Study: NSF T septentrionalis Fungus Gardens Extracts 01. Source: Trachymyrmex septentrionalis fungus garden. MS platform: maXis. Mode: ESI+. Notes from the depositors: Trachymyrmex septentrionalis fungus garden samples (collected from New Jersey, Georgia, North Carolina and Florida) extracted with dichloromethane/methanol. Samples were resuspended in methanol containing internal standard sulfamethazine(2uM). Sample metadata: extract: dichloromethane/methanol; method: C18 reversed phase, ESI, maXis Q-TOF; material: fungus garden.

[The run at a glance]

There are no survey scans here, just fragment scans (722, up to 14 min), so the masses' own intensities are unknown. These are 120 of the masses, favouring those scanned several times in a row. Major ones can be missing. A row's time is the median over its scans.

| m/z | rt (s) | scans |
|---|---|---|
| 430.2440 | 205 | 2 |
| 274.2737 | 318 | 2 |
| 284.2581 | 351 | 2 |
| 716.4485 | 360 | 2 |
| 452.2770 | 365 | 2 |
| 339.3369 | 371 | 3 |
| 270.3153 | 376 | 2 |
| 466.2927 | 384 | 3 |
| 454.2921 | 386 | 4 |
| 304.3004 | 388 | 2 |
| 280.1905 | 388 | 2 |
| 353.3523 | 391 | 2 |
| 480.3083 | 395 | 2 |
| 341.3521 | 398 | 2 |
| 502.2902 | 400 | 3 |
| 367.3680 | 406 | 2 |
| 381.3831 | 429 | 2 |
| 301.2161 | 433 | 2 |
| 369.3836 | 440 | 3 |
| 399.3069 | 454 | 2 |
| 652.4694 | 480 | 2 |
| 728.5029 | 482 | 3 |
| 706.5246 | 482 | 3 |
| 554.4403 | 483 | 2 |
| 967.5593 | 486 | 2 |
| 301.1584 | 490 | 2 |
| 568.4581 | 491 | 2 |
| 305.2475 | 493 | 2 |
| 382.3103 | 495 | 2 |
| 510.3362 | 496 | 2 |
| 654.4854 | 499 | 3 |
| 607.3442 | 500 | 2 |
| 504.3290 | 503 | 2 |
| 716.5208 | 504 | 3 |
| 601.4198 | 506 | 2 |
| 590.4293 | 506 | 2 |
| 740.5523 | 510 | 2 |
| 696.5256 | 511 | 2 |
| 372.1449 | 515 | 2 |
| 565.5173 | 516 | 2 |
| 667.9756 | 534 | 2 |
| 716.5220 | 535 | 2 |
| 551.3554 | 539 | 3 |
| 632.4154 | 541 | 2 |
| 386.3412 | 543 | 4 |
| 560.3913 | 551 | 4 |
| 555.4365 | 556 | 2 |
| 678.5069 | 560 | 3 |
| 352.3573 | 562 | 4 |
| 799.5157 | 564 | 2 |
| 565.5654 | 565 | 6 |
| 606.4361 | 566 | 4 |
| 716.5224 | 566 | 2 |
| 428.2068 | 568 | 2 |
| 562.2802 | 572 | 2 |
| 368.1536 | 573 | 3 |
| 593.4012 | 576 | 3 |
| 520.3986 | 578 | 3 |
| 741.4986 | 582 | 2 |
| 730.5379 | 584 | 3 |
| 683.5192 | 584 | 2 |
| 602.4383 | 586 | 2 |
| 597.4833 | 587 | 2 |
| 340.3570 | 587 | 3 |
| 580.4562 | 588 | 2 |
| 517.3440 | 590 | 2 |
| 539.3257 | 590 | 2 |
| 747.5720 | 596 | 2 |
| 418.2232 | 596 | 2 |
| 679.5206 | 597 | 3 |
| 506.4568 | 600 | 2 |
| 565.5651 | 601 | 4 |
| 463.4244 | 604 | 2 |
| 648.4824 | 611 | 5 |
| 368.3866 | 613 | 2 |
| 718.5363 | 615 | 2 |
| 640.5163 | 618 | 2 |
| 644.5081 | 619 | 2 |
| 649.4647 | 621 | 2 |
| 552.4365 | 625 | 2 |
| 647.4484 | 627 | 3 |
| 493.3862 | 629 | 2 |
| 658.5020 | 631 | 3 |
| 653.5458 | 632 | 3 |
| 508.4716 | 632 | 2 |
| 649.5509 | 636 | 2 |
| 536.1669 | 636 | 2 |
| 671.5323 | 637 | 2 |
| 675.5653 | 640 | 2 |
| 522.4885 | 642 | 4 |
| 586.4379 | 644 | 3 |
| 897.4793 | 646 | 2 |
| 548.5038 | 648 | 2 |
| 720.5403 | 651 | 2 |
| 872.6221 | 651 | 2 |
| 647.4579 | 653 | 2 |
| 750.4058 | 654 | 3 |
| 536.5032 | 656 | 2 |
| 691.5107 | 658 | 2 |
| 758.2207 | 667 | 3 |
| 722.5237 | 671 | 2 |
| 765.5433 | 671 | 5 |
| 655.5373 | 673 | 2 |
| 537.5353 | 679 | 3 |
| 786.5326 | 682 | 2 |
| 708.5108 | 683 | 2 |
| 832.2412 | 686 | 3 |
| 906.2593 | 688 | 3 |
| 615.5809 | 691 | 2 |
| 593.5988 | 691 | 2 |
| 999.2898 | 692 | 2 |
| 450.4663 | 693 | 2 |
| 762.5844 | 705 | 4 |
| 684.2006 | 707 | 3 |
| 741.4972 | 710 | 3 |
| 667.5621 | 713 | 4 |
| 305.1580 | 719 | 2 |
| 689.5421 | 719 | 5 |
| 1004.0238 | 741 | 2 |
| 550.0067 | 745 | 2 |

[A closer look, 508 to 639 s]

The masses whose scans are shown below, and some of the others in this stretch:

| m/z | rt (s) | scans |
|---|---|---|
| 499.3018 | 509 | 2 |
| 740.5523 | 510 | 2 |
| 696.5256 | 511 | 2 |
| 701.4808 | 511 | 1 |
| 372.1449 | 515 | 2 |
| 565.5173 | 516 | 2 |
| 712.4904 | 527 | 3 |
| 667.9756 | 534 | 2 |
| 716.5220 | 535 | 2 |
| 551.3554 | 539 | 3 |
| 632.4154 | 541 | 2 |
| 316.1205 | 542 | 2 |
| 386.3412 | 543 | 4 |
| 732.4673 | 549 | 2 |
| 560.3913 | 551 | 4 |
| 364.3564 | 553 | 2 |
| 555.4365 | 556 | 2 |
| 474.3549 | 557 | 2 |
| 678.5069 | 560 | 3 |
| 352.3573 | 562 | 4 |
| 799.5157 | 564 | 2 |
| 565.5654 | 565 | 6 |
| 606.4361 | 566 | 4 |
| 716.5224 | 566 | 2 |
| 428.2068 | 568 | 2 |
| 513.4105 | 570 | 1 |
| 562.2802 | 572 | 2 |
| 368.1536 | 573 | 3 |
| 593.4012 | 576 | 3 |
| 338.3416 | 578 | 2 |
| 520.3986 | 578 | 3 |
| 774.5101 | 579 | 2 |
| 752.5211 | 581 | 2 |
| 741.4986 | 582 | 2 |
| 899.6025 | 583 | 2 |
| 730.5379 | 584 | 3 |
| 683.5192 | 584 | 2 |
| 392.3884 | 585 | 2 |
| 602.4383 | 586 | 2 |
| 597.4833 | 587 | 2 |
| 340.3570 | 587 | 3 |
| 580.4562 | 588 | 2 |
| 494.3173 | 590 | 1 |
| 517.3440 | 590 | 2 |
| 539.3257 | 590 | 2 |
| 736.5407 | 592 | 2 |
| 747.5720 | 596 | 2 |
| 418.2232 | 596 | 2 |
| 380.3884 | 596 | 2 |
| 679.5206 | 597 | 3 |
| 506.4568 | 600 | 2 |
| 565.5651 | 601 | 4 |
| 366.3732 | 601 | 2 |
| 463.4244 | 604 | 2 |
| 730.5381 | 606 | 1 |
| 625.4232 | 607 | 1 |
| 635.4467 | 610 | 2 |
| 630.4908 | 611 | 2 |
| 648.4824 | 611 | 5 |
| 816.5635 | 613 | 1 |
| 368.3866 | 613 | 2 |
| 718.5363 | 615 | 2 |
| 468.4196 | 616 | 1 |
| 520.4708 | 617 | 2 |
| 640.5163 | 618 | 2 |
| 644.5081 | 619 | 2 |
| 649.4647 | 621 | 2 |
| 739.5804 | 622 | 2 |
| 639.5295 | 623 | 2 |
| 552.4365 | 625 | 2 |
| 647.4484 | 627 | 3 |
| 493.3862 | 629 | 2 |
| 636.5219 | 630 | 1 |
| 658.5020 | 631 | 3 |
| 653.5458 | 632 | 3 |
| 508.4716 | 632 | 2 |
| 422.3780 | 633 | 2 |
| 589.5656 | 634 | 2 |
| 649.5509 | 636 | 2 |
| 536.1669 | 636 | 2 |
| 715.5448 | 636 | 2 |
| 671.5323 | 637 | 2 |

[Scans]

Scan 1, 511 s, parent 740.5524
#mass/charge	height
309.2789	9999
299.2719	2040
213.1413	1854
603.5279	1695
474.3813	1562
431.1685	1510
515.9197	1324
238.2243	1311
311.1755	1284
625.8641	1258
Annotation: Ion formula probably C38H78NO12+. A better scan would help confirm this.

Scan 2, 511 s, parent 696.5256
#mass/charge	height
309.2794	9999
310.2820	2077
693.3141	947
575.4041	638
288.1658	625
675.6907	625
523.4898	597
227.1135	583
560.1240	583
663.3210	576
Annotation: [M+NH4]+ of C36H70O11; probably CCCCCCCCC=CCCCCCCCC(=O)OCCOCCOCCOCCOCCOCCOCCOCCOCCO or a near isomer. A better scan would help confirm this. Estimated probability 0.70.
Annotated peaks:
  309.2794 C20H37O2+

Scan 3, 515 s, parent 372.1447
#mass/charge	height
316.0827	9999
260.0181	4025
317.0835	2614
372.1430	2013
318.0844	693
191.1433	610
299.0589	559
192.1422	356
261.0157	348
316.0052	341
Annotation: Mass differences fit C4H8 to 316.0827. Tentative formulas, best first: C20H22NO6+ 0.27.

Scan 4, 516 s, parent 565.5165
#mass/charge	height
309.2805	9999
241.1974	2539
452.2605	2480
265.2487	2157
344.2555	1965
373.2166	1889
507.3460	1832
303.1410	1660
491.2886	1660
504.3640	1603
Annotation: Composition C36H69O4+; not identified further. A better scan would help confirm this. Much of the strong signal is not assigned to this ion.

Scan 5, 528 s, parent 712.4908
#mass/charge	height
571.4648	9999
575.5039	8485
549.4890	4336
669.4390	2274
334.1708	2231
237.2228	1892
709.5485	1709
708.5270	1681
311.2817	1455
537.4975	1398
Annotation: Tentatively the lipid PE 34:4 (C39H70NO8P, [M+H]+). Estimated probability 0.58.
Annotated peaks:
  549.4890 C35H65O4+
  575.5039 C37H67O4+
  669.4390 C36H64NO8P+•

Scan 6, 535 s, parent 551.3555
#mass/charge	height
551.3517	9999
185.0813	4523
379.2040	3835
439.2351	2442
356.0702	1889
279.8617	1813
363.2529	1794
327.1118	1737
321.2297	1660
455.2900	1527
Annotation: Ion formula probably C29H52NaO8+. A better scan would help confirm this.

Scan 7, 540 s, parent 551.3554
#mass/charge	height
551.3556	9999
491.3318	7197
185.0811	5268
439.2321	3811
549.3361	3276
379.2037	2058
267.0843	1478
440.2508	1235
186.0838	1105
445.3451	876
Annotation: Ion formula probably C29H52NaO8+. Estimated probability 0.79.
Annotated peaks:
  185.0811 C9H13O4+
  267.0843 C11H16NaO6+
  491.3318 C27H48NaO6+ loss of C2H4O2
  551.3556 C29H52NaO8+ (precursor)

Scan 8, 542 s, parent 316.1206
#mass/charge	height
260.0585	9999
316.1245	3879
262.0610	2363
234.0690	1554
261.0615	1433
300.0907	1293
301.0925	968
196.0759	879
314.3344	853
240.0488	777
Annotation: Tentatively Bumetrizole, Cc1cc(-n2nc3ccc(Cl)cc3n2)c(O)c(C(C)(C)C)c1 (C17H18ClN3O, [M+H]+). Estimated probability 0.62. Likely class: Azoles.
Annotated peaks:
  196.0759 C13H10NO+
  260.0585 C13H11ClN3O+ loss of C4H8
  300.0907 C16H15ClN3O+ loss of CH4
  316.1245 C17H19ClN3O+ (precursor)
Structure candidates for C17H18ClN3O [M+H]+, most likely first:
  Bumetrizole, Cc1cc(-n2nc3ccc(Cl)cc3n2)c(O)c(C(C)(C)C)c1: 62%
  none of these: 38%

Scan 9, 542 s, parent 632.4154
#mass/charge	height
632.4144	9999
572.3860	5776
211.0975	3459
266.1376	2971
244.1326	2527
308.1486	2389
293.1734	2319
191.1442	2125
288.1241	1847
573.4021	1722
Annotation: Ion formula probably C36H58NO8+. A better scan would help confirm this.

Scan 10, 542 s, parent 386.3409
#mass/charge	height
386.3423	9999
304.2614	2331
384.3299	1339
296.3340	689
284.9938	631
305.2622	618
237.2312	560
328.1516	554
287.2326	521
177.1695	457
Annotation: Ion formula probably C26H44NO+. A better scan would help confirm this.

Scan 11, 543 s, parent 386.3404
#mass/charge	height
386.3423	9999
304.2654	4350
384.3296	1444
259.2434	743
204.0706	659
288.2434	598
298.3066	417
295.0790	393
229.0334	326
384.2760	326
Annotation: Ion formula probably C26H44NO+. A better scan would help confirm this.

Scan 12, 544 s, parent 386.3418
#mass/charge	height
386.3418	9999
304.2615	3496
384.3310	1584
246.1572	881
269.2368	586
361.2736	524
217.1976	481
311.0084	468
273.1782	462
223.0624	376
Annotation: Ion formula probably C26H44NO+. A better scan would help confirm this.

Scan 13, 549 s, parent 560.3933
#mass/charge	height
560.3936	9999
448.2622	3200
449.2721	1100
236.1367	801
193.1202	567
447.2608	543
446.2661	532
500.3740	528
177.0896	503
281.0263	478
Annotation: Ion formula probably C31H55NNaO6+. A better scan would help confirm this.

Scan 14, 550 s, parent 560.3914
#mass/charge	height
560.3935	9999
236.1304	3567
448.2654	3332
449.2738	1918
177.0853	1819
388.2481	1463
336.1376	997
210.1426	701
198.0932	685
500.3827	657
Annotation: Ion formula probably C31H55NNaO6+. A better scan would help confirm this.

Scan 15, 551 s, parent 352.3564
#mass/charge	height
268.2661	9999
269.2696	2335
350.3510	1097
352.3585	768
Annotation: Ion formula probably C23H46NO+. A better scan would help confirm this.

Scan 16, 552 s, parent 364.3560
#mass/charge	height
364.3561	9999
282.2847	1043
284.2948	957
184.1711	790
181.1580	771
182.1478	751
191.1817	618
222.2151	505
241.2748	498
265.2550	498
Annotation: Ion formula probably C24H46NO+. A better scan would help confirm this.

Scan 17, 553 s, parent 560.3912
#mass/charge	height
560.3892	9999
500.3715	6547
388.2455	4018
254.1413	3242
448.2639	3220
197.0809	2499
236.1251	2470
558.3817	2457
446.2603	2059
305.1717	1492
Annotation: Ion formula probably C31H55NNaO6+. Estimated probability 0.54.
Annotated peaks:
  197.0809 C10H13O4+
  236.1251 C11H19NNaO3+
  305.1717 C16H26NaO4+
  388.2455 C21H35NNaO4+
  500.3715 C29H51NNaO4+ loss of C2H4O2
  560.3892 C31H55NNaO6+ (precursor)

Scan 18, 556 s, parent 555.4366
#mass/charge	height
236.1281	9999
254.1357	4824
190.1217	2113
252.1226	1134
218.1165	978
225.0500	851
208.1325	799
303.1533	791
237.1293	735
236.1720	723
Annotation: Ion C31H59N2O6+, likely [M+NH4]+ of C31H55NO6; structure open. This ion alone may not settle the call. Estimated probability 0.78.
Annotated peaks:
  190.1217 C12H16NO+
  208.1325 C12H18NO2+
  218.1165 C13H16NO2+
  236.1281 C13H18NO3+
  252.1226 C13H18NO4+
  303.1533 C13H23N2O6+

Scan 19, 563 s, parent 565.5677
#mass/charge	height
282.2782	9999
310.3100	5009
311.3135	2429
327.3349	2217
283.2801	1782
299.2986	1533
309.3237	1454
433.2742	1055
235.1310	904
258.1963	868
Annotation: [M+H]+ of C36H72N2O2; a weak lead is N-[2-(hexadecanoylamino)ethyl]octadecanamide, CCCCCCCCCCCCCCCCCC(=O)NCCNC(=O)CCCCCCCCCCCCCCC or something close to it. A better scan would help confirm this. Estimated probability 0.69.
Annotated peaks:
  282.2782 C18H36NO+
  310.3100 C20H40NO+

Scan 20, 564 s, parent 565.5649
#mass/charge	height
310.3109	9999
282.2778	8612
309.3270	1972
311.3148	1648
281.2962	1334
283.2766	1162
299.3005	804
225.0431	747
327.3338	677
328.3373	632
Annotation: [M+H]+ of C36H72N2O2; a weak lead is N-[2-(hexadecanoylamino)ethyl]octadecanamide, CCCCCCCCCCCCCCCCCC(=O)NCCNC(=O)CCCCCCCCCCCCCCC or something close to it. A better scan would help confirm this. Estimated probability 0.69.
Annotated peaks:
  281.2962 C18H37N2+
  282.2778 C18H36NO+
  309.3270 C20H41N2+
  310.3109 C20H40NO+

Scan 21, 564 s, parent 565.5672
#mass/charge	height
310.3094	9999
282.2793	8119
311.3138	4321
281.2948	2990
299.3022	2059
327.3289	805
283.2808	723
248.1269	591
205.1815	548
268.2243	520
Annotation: [M+H]+ of C36H72N2O2; a weak lead is N-[2-(hexadecanoylamino)ethyl]octadecanamide, CCCCCCCCCCCCCCCCCC(=O)NCCNC(=O)CCCCCCCCCCCCCCC or something close to it. A better scan would help confirm this. Estimated probability 0.69.
Annotated peaks:
  281.2948 C18H37N2+
  282.2793 C18H36NO+
  310.3094 C20H40NO+

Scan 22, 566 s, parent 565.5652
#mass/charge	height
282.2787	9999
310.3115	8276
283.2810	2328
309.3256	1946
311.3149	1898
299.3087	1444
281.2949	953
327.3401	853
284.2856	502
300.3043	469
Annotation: [M+H]+ of C36H72N2O2; probably N-[2-(hexadecanoylamino)ethyl]octadecanamide, CCCCCCCCCCCCCCCCCC(=O)NCCNC(=O)CCCCCCCCCCCCCCC or a near isomer. A better scan would help confirm this. Estimated probability 0.74.
Annotated peaks:
  281.2949 C18H37N2+
  282.2787 C18H36NO+
  309.3256 C20H41N2+
  310.3115 C20H40NO+

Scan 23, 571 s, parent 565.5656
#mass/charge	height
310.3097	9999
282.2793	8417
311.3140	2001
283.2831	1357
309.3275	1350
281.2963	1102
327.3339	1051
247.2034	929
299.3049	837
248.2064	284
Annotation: [M+H]+ of C36H72N2O2; probably N-[2-(hexadecanoylamino)ethyl]octadecanamide, CCCCCCCCCCCCCCCCCC(=O)NCCNC(=O)CCCCCCCCCCCCCCC or a near isomer. Estimated probability 0.73. Likely class: Fatty Acyls.
Annotated peaks:
  282.2793 C18H36NO+
  299.3049 C18H39N2O+
  309.3275 C20H41N2+
  310.3097 C20H40NO+

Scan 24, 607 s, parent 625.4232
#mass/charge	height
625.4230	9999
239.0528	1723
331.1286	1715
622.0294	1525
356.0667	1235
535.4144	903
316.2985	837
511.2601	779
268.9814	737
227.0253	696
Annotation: Ion formula probably C40H58NaO4+. This ion alone may not settle the call.

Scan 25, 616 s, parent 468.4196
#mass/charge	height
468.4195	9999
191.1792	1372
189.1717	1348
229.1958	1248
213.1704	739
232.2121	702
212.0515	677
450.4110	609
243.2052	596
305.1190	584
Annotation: Ion formula probably C32H54NO+.

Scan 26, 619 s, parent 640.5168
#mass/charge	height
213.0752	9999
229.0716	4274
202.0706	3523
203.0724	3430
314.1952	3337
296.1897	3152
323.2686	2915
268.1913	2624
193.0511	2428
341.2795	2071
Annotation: Ion formula probably C37H70NO7+. A better scan would help confirm this.

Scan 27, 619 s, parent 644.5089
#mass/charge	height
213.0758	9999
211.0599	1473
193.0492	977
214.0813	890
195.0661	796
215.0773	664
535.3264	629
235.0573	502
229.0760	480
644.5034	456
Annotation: Ion formula probably C36H70NO8+. A better scan would help confirm this. Estimated probability 0.69.
Annotated peaks:
  193.0492 C10H9O4+
  211.0599 C10H11O5+
  213.0758 C10H13O5+
  644.5034 C36H70NO8+ (precursor)

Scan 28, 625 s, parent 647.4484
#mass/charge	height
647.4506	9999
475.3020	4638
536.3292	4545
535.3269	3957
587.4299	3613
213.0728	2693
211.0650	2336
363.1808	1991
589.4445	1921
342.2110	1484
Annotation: Ion formula probably C36H64NaO8+. A better scan would help confirm this.

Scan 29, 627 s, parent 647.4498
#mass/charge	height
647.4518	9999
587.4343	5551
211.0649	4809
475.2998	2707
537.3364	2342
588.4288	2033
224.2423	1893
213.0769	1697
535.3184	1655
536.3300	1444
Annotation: Ion formula probably C36H64NaO8+. A better scan would help confirm this.

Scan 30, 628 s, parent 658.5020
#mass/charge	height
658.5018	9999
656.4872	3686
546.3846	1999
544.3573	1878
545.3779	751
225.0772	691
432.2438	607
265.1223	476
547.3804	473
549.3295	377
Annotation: Ion formula probably C38H69NNaO6+. This ion alone may not settle the call.

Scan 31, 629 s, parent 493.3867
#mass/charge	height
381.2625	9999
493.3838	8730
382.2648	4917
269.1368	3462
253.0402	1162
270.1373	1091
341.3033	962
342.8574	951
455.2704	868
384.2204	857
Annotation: Ion C28H54NaO5+, likely [M+Na]+ of C28H54O5; structure open. A better scan would help confirm this. Estimated probability 0.73.
Annotated peaks:
  341.3033 C21H41O3+
  381.2625 C20H38NaO5+
  493.3838 C28H54NaO5+ (precursor)
Structure candidates for C28H54O5 [M+Na]+, most likely first:
  2-ethylhexyl 6-[6-(2-ethylhexoxy)-6-oxohexoxy]hexanoate, CCCCC(CC)COC(=O)CCCCCOCCCCCC(=O)OCC(CC)CCCC: 15%
  none of these: 85%

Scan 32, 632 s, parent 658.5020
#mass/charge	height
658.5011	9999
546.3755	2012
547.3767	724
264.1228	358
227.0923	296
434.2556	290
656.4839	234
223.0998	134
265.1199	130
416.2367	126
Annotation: Ion formula probably C38H69NNaO6+. This ion alone may not settle the call. Estimated probability 0.75.
Annotated peaks:
  264.1228 C14H18NO4+
  546.3755 C30H53NNaO6+
  658.5011 C38H69NNaO6+ (precursor)

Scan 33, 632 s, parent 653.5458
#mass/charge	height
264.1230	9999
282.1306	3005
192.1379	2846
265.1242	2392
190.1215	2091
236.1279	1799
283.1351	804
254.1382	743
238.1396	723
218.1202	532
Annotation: Ion formula probably C38H73N2O6+. This ion alone may not settle the call. Estimated probability 0.72.
Annotated peaks:
  190.1215 C12H16NO+
  192.1379 C12H18NO+
  236.1279 C13H18NO3+
  254.1382 C13H20NO4+
  264.1230 C14H18NO4+

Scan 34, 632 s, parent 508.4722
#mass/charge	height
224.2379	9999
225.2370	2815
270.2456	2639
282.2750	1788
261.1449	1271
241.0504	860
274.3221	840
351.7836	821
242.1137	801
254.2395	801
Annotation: Tentatively the lipid Cer 32:2;O2 (C32H61NO3, [M+H]+). Estimated probability 0.57.
Annotated peaks:
  224.2379 C15H30N+

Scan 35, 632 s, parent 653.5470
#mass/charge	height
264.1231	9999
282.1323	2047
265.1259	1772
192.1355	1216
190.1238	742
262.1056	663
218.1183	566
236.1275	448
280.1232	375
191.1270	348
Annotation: Ion formula probably C38H73N2O6+. This ion alone may not settle the call. Estimated probability 0.68.
Annotated peaks:
  218.1183 C13H16NO2+
  236.1275 C13H18NO3+
  264.1231 C14H18NO4+
  282.1323 C14H20NO5+

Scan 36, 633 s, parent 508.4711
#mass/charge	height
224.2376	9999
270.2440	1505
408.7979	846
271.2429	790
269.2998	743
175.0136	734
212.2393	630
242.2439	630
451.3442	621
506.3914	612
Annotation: Tentatively the lipid Cer 32:2;O2 (C32H61NO3, [M+H]+). A better scan would help confirm this. Estimated probability 0.53.
Annotated peaks:
  224.2376 C15H30N+
  271.2429 C20H31+

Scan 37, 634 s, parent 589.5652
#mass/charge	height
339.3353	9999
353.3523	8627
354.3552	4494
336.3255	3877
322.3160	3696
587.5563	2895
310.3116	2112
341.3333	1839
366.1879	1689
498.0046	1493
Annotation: Ion formula probably C38H73N2O2+.

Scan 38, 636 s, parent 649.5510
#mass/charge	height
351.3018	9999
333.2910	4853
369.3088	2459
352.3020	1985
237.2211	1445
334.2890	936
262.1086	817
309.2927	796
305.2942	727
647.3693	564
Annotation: Ion C39H73N2O5+, likely [M+H]+ of C39H72N2O5; structure open. Estimated probability 0.80.
Annotated peaks:
  237.2211 C16H29O+
  305.2942 C20H37N2+
  333.2910 C21H37N2O+
  351.3018 C21H39N2O2+

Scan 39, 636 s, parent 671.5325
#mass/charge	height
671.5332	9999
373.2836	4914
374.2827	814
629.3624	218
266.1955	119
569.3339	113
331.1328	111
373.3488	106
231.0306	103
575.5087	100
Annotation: Comes out with scan 38, and together they fit one molecule, C39H72N2O5, as [M+H]+ there and [M+Na]+ here. That would make the ion C39H72N2NaO5+.
Annotated peaks:
  374.2827 C24H38O3+•
  671.5332 C39H72N2NaO5+ (precursor)

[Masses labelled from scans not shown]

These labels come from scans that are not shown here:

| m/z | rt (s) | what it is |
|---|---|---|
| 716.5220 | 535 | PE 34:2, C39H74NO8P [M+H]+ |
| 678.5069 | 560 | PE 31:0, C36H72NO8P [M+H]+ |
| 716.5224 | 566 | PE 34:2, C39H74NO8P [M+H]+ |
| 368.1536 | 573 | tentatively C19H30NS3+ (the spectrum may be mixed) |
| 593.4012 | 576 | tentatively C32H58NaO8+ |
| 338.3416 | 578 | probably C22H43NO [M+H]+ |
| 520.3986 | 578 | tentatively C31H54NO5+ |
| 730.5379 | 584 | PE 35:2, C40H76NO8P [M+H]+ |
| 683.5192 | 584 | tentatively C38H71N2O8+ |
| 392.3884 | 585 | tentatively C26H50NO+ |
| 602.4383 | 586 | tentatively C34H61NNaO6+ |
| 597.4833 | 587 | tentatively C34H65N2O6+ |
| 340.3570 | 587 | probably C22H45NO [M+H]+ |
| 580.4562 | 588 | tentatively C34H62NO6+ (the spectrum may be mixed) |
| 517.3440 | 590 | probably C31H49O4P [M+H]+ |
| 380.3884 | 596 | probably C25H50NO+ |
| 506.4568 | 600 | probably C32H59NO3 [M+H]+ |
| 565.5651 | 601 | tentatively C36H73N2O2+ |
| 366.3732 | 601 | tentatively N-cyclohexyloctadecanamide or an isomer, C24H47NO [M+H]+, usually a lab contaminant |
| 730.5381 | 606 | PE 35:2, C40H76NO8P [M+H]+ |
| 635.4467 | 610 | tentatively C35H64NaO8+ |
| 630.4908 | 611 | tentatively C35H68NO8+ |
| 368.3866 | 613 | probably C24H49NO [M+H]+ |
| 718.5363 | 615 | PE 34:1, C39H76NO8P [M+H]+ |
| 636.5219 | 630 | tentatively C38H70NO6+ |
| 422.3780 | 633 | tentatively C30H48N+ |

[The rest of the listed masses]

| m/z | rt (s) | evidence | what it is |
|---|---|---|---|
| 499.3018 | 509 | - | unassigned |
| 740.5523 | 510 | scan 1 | tentatively C38H78NO12+ |
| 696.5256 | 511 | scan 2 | likely CCCCCCCCC=CCCCCCCCC(=O)OCCOCCOCCOCCOCCOCCOCCOCCOCCO or an isomer, C36H70O11 [M+NH4]+, usually a lab contaminant |
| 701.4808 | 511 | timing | probably [M+Na]+ of the molecule that gives 696.5256 (C36H70O11), usually a lab contaminant |
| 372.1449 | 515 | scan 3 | unassigned |
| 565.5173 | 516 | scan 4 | probably C36H69O4+ (the spectrum may be mixed) |
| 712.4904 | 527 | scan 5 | tentatively PE 34:4, C39H70NO8P [M+H]+ |
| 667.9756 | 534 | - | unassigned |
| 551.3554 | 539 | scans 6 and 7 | tentatively C29H52NaO8+ |
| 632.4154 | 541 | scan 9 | tentatively C36H58NO8+ |
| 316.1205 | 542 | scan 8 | tentatively Bumetrizole, C17H18ClN3O [M+H]+, usually a lab contaminant |
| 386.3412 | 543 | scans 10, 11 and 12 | tentatively C26H44NO+ |
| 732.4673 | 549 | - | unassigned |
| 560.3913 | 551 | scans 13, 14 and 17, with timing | probably [M+Na]+ of the molecule that gives 555.4365 (C31H55NO6) |
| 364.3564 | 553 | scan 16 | tentatively C24H46NO+ |
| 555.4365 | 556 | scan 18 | probably C31H55NO6 [M+NH4]+ |
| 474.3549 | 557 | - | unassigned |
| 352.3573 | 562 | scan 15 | tentatively C23H46NO+ |
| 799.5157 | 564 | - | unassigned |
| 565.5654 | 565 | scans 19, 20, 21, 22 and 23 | likely N-[2-(hexadecanoylamino)ethyl]octadecanamide or an isomer, C36H72N2O2 [M+H]+, usually a lab contaminant |
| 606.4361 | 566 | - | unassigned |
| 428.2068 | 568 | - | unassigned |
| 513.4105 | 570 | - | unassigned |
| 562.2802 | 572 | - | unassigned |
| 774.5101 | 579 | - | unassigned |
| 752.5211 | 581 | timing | probably [M+Na]+ of the molecule that gives 730.5379 (PE 35:2) |
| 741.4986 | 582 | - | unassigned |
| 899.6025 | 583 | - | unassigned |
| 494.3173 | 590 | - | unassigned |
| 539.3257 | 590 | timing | probably [M+Na]+ of the molecule that gives 517.3440 (C31H49O4P) |
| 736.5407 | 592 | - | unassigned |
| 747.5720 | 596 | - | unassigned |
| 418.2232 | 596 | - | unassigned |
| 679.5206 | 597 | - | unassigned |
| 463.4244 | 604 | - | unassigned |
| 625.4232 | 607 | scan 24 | tentatively C40H58NaO4+ |
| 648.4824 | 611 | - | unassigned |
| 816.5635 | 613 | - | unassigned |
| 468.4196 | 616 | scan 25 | tentatively C32H54NO+ |
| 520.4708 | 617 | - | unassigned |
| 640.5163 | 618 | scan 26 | tentatively C37H70NO7+ |
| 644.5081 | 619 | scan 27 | tentatively C36H70NO8+ |
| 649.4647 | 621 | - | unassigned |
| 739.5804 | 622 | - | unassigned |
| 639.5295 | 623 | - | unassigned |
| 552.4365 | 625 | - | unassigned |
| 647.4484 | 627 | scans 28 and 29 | tentatively C36H64NaO8+ |
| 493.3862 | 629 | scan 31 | probably C28H54O5 [M+Na]+ |
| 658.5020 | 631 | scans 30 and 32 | tentatively C38H69NNaO6+ |
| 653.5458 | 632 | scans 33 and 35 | tentatively C38H73N2O6+ |
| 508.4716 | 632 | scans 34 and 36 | tentatively Cer 32:2;O2, C32H61NO3 [M+H]+ |
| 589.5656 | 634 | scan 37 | tentatively C38H73N2O2+ |
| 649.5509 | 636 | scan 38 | probably C39H72N2O5 [M+H]+ |
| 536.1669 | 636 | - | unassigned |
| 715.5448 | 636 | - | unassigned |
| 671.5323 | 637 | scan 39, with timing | probably [M+Na]+ of the molecule that gives 649.5509 (C39H72N2O5) |

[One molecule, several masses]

- At 511 s, 2 masses probably come from one molecule, likely CCCCCCCCC=CCCCCCCCC(=O)OCCOCCOCCOCCOCCOCCOCCOCCOCCO or an isomer (C36H70O11), usually a lab contaminant: 696.5256 [M+NH4]+ and 701.4808 [M+Na]+.
- At 556 s, 2 masses probably come from one molecule, C31H55NO6: 555.4365 [M+NH4]+ and 560.3913 [M+Na]+.
- At 584 s, 2 masses probably come from one molecule, PE 35:2 (C40H76NO8P): 730.5379 [M+H]+ and 752.5211 [M+Na]+.
- At 590 s, 2 masses probably come from one molecule, C31H49O4P: 517.3440 [M+H]+ and 539.3257 [M+Na]+.
- At 636 s, 2 masses probably come from one molecule, C39H72N2O5: 649.5509 [M+H]+ and 671.5323 [M+Na]+.